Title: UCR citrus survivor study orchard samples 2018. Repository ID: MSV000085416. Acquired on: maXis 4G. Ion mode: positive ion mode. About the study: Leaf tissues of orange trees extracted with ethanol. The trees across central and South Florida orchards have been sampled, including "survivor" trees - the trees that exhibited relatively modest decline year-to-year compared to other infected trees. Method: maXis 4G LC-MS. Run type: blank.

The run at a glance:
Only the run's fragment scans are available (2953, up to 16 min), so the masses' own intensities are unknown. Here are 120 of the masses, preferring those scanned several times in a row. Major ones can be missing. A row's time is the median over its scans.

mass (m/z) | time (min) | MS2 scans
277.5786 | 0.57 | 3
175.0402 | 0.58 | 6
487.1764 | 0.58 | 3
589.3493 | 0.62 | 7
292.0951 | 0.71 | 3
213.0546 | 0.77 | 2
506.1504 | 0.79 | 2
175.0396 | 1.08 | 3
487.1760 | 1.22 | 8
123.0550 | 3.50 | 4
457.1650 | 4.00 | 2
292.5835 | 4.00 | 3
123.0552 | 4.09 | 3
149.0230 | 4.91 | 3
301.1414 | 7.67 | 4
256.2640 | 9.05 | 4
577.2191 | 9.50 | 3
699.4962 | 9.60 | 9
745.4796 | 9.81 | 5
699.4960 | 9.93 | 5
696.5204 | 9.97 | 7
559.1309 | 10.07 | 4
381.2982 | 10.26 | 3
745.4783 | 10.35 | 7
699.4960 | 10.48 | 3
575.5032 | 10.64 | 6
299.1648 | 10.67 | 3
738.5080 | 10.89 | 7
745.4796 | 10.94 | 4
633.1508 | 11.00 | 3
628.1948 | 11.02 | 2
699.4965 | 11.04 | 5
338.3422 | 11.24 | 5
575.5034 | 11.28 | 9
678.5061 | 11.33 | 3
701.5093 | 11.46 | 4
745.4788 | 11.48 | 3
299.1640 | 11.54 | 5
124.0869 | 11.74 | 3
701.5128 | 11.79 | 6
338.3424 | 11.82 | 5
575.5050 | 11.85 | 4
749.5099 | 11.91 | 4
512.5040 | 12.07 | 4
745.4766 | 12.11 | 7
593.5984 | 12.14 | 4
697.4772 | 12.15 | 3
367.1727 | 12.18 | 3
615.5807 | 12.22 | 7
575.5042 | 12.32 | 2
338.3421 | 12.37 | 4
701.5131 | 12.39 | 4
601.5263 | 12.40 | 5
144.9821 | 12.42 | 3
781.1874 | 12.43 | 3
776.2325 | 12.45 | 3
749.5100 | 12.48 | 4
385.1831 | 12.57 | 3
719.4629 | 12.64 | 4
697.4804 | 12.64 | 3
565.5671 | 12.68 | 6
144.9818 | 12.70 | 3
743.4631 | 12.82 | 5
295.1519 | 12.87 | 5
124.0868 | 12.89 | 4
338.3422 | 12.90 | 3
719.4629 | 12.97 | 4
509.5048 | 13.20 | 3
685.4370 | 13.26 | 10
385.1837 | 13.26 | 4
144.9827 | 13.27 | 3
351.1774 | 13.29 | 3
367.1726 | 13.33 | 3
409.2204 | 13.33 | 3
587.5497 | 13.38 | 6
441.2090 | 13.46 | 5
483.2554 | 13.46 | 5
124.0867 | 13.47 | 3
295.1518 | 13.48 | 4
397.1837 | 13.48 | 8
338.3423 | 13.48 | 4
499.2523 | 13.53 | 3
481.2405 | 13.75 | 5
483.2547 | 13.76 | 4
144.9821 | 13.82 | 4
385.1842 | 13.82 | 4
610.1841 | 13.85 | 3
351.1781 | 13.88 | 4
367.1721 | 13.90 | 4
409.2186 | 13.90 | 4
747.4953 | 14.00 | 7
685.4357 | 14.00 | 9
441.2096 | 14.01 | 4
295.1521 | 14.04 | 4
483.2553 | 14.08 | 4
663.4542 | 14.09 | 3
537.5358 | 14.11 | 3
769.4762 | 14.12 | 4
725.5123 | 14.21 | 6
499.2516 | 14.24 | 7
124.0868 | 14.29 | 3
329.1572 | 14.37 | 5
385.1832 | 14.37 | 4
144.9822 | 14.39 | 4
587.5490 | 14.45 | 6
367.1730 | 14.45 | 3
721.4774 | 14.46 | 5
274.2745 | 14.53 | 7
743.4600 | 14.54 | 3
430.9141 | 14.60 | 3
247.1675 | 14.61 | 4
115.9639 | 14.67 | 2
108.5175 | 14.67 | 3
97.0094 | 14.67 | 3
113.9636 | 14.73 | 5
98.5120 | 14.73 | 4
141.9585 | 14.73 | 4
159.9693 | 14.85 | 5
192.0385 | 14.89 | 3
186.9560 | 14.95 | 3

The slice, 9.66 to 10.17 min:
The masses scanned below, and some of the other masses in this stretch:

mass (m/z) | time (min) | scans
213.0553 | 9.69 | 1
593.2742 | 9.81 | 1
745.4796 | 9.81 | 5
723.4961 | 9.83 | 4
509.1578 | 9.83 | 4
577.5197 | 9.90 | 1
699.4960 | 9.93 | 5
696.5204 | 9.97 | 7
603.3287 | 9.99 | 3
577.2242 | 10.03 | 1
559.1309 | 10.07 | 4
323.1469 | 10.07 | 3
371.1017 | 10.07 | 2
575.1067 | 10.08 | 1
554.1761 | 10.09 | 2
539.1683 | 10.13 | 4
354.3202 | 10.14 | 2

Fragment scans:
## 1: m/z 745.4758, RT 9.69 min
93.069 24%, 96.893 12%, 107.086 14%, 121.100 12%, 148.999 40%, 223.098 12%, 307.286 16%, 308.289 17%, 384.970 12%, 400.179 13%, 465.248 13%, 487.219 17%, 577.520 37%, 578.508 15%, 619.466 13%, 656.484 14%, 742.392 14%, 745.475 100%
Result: Tentative composition C41H71NaO8P+. Another ion of the same compound would help confirm this.

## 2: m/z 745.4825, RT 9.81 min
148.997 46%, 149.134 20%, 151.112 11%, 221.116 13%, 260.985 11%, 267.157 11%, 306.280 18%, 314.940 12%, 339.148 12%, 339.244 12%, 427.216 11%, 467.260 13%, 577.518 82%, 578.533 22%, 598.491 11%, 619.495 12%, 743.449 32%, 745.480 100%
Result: Tentative composition C41H71NaO8P+. Another ion of the same compound would help confirm this. (p = 0.64).
Assigned peaks:
- 745.480 = C41H71NaO8P+ (precursor)
- 598.491 = C37H67NaO4+•
- 267.157 = C13H24NaO4+
- 221.116 = C11H18NaO3+
- 151.112 = C10H15O+
- 148.997 = C2H7NaO4P+

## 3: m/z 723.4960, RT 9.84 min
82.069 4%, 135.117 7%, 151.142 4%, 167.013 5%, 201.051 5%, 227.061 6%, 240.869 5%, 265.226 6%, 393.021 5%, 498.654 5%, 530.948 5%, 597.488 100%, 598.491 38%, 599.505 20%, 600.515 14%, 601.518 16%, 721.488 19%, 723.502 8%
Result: Ion C41H72O8P+, likely [M+H]+ of C41H71O8P; structure open. (p = 0.78). Likely class: Glycerophospholipids.
Assigned peaks:
- 723.502 = C41H72O8P+ (precursor)
- 601.518 = C39H69O4+
- 599.505 = C39H67O4+
- 135.117 = C10H15+
Possible structures for C41H71O8P [M+H]+ (probability):
- CCC=CCC=CCC=CCC=CCCCCCCCCC(=O)OC(COC(=O)CCCCCCCC=CCCCC)COP(=O)(O)OCC: 0.10
- CCC=CCC=CCC=CCCCCCCCCCC(=O)OC(COC(=O)CCCCCCCC=CCC=CCCC)COP(=O)(O)OCC: 0.08
- CCC=CCC=CCC=CCC=CCCCCC(=O)OC(COC(=O)CCCCCCCC=CCCCCCCCC)COP(=O)(O)OCC: 0.08
- CCC=CCC=CCC=CCCCCCC(=O)OC(COC(=O)CCCCCCCCCC=CCC=CCCCCC)COP(=O)(O)OCC: 0.07
- CCC=CCC=CCC=CCCCCCCCC(=O)OC(COC(=O)CCCCCCCC=CCC=CCCCCC)COP(=O)(O)OCC: 0.07
- none of these: 0.60

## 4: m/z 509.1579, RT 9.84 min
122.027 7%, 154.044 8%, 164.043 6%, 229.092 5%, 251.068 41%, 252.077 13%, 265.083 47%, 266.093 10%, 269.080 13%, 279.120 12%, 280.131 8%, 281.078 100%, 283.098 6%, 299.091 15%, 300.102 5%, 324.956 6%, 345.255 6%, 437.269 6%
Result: Ion C29H26NaO7+, likely [M+Na]+ of C29H26O7; structure open. A better scan would help confirm this. (p = 0.84).
Assigned peaks:
- 299.091 = C17H15O5+
- 281.078 = C15H14NaO4+
- 269.080 = C16H13O4+
- 265.083 = C15H14NaO3+
- 252.077 = C16H12O3+•
- 251.068 = C14H12NaO3+

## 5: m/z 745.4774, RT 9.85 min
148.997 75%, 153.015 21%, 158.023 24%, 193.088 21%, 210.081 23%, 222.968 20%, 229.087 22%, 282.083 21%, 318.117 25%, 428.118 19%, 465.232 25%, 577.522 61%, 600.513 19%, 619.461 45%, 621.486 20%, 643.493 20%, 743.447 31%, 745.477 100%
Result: Tentative composition C41H71NaO8P+. Another ion of the same compound would help confirm this.

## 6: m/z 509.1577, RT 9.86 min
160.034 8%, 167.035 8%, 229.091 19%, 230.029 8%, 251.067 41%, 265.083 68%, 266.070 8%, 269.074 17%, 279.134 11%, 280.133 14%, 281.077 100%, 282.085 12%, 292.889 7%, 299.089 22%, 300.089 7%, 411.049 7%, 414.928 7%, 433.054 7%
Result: Ion C29H26NaO7+, likely [M+Na]+ of C29H26O7; structure open. A better scan would help confirm this. (p = 0.85).
Assigned peaks:
- 411.049 = C22H12NaO7+ loss of C7H14
- 299.089 = C15H16NaO5+
- 282.085 = C15H15NaO4+•
- 281.077 = C15H14NaO4+
- 279.134 = C17H20NaO2+
- 265.083 = C15H14NaO3+
- 251.067 = C14H12NaO3+
- 167.035 = C8H7O4+

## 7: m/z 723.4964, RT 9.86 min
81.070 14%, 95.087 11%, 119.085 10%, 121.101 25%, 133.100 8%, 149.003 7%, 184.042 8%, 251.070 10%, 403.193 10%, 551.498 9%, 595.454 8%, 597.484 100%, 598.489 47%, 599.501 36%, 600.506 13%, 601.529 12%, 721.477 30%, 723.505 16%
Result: Ion C41H72O8P+, likely [M+H]+ of C41H71O8P; structure open.

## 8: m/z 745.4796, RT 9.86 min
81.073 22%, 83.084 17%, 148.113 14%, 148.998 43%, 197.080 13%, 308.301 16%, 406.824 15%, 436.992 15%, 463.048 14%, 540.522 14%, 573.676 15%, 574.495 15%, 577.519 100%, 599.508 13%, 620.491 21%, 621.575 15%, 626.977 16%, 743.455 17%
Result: Tentative composition C41H71NaO8P+. Another ion of the same compound would help confirm this.

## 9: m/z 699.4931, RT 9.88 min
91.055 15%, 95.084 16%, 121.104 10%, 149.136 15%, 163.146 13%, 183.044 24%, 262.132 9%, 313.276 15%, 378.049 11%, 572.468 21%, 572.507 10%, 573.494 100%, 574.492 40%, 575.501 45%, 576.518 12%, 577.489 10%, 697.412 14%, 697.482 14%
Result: Tentative composition C39H72O8P+. A better scan would help confirm this.

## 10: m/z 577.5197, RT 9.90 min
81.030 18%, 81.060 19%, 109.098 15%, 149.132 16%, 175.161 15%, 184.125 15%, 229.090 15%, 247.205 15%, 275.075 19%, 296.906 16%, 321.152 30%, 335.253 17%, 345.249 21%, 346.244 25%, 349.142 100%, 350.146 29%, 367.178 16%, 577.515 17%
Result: Tentative composition C37H69O4+. The call may need more than this one scan. Much of the strong signal is not assigned to this ion.

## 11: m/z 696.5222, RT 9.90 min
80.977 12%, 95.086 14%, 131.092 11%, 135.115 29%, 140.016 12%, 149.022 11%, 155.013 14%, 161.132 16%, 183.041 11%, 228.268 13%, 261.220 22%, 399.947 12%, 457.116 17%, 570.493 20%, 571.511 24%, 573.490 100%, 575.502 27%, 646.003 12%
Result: Fragments with one fitting formula: 161.132 C12H17+, 95.086 C7H11+. No formula scored well. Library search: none.

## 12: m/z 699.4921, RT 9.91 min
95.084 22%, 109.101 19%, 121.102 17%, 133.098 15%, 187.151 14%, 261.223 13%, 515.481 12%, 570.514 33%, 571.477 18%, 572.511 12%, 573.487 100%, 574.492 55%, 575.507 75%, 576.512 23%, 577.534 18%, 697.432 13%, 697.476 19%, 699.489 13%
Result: Tentative composition C39H72O8P+. A better scan would help confirm this.

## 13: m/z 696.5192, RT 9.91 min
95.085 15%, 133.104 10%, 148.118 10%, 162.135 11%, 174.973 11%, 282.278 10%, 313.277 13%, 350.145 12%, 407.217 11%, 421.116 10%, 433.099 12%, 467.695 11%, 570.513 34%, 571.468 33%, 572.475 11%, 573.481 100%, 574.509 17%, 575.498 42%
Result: Fragments with one fitting formula: 95.085 C7H11+. No formula scored well. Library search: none.

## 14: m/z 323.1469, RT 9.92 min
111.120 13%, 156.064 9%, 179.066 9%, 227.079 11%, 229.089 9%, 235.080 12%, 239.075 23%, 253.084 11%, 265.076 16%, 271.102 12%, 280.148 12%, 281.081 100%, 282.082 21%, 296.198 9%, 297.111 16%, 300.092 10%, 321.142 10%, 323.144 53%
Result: No formula scored well. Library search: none.

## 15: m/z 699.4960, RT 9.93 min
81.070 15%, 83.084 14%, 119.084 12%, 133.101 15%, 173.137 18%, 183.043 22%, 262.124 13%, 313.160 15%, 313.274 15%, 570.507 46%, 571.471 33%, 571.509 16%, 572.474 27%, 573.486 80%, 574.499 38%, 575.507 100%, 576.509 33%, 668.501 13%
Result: Composition C39H72O8P+; not identified further.

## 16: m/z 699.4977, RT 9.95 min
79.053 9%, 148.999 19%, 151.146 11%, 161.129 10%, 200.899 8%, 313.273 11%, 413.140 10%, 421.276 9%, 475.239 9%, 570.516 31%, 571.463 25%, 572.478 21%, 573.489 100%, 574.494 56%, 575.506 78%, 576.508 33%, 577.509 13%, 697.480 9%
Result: Ion C39H72O8P+, likely [M+H]+ of C39H71O8P; structure open. (p = 0.77). Likely class: Glycerophospholipids.
Assigned peaks:
- 575.506 = C37H67O4+
- 574.494 = C37H66O4+•
- 573.489 = C37H65O4+
- 572.478 = C37H64O4+•
- 313.273 = C19H37O3+
- 79.053 = C6H7+
Possible structures for C39H71O8P [M+H]+ (probability):
- CCC=CCC=CCC=CCCCCCCCC(=O)OC(COC(=O)CCCCCCCCCCCCCCC)COP(=O)(O)OCC: 0.14
- CCCCC=CCC=CCCCCCCCC(=O)OC(COC(=O)CCCCCCCC=CCCCCCCC)COP(=O)(O)OCC: 0.07
- CCCC=CCC=CCCCCCCCC(=O)OC(COC(=O)CCCCCCCC=CCCCCCCCC)COP(=O)(O)OCC: 0.07
- CCCCCC=CCC=CCCCCCCCC(=O)OC(COC(=O)CCCCCCCC=CCCCCCC)COP(=O)(O)OCC: 0.05
- CCC=CCC=CCC=CCCCCCCCCCC(=O)OC(COC(=O)CCCCCCCCCCCCC)COP(=O)(O)OCC: 0.04
- none of these: 0.63

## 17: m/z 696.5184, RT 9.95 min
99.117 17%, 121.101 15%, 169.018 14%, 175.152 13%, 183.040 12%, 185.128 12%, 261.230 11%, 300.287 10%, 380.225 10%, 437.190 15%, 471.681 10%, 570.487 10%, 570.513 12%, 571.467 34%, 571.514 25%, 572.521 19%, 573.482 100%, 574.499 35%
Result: Fragments with one fitting formula: 121.101 C9H13+, 99.117 C7H15+. No formula scored well. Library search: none.

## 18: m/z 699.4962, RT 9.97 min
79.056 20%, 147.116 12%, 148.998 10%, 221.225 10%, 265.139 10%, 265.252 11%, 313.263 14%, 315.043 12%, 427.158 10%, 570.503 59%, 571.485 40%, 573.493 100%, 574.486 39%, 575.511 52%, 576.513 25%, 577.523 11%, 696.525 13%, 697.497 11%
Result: Tentative composition C39H72O8P+. A better scan would help confirm this.

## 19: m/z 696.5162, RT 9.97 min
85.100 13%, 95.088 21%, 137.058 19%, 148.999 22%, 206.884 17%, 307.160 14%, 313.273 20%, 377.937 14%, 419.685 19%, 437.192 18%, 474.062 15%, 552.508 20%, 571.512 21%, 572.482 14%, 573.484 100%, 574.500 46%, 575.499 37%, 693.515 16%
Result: No formula scored well. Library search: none.

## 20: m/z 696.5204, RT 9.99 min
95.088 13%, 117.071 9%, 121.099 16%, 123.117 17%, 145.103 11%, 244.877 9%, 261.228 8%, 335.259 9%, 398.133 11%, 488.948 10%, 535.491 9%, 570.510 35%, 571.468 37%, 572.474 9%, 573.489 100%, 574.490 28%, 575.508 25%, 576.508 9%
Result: Fragments with one fitting formula: 123.117 C9H15+. No formula scored well. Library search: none.

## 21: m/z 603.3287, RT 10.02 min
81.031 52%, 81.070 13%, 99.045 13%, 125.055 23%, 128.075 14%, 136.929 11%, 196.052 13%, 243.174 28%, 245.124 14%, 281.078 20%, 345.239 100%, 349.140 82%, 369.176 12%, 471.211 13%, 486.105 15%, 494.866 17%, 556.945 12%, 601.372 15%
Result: Fragments with one fitting formula: 99.045 C5H7O2+, 81.070 C6H9+. No formula scored well. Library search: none.

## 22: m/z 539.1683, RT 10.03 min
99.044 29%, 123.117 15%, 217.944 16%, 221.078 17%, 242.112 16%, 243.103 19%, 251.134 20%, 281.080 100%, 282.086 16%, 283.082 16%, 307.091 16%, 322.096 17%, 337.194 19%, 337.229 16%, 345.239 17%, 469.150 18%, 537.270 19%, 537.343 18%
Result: Tentative composition C30H28NaO8+.

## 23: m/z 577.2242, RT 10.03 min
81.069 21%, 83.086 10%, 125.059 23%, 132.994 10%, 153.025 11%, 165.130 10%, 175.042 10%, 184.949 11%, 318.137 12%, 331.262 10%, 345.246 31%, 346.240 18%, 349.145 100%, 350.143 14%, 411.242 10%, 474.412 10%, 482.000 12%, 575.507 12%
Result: Fragments with one fitting formula: 83.086 C6H11+, 81.069 C6H9+. No formula scored well. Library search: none.

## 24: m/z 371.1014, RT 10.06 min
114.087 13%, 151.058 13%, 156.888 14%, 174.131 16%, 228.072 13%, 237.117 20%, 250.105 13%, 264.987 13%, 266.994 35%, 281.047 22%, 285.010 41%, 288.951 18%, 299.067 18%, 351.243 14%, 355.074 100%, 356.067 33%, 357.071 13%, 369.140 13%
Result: No formula scored well. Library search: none.

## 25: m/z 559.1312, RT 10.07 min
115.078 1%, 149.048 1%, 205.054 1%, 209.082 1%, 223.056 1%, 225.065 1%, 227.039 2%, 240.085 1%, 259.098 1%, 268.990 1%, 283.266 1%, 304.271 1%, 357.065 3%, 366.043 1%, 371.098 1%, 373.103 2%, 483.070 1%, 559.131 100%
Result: No formula scored well. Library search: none.

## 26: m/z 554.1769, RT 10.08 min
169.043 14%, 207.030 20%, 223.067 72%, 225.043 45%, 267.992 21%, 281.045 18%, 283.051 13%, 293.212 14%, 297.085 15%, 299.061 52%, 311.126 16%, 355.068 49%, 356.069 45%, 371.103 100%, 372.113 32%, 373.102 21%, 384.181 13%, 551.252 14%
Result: Likely siloxane background ion. A better scan would help confirm this. (p = 0.93)

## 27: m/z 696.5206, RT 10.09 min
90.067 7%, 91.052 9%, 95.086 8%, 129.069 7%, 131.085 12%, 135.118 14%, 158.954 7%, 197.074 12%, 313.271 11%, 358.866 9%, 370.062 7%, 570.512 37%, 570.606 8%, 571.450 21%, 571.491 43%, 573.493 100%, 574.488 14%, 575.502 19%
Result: Fragments with one fitting formula: 131.085 C10H11+, 95.086 C7H11+. No formula scored well. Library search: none.

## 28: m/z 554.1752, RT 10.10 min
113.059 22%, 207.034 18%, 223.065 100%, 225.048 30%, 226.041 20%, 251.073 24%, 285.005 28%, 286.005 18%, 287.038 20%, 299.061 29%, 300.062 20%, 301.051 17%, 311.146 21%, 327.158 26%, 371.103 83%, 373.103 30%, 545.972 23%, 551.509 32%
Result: Likely siloxane background ion. A better scan would help confirm this. (p = 0.93)

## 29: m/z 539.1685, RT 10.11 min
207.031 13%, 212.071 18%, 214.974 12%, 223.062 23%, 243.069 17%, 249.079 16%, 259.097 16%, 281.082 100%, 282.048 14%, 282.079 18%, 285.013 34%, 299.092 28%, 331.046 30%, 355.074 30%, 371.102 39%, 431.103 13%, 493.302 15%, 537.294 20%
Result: Composition C30H28NaO8+; not identified further. A better scan would help confirm this.

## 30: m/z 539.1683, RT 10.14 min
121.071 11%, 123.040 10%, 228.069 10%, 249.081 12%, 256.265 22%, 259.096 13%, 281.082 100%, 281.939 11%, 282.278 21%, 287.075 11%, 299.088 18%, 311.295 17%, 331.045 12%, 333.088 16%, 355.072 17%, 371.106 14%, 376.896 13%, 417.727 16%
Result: Tentative composition C30H28NaO8+.

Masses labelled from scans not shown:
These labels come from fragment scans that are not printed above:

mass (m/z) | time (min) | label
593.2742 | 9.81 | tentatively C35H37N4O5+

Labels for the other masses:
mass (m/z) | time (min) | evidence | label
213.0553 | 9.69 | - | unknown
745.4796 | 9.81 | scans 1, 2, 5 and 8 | tentatively C41H71NaO8P+
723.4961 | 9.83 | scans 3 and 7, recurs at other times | probably C41H71O8P [M+H]+ (perhaps background, or a peak's tail)
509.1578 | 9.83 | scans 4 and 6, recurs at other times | probably C29H26O7 [M+Na]+ (perhaps background, or a peak's tail)
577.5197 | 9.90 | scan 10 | tentatively C37H69O4+ (the spectrum may be mixed)
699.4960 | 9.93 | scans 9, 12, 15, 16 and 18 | probably C39H71O8P [M+H]+
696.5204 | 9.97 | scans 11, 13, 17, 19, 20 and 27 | unknown
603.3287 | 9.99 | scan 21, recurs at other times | unknown (perhaps background, or a peak's tail)
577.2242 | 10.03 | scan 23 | unknown
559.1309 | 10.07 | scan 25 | unknown
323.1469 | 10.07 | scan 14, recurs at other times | unknown (perhaps background, or a peak's tail)
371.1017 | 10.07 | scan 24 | unknown
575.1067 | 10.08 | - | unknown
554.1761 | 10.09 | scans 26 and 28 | probably a siloxane background ion
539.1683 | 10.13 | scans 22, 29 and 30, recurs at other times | tentatively C30H28NaO8+ (perhaps background, or a peak's tail)
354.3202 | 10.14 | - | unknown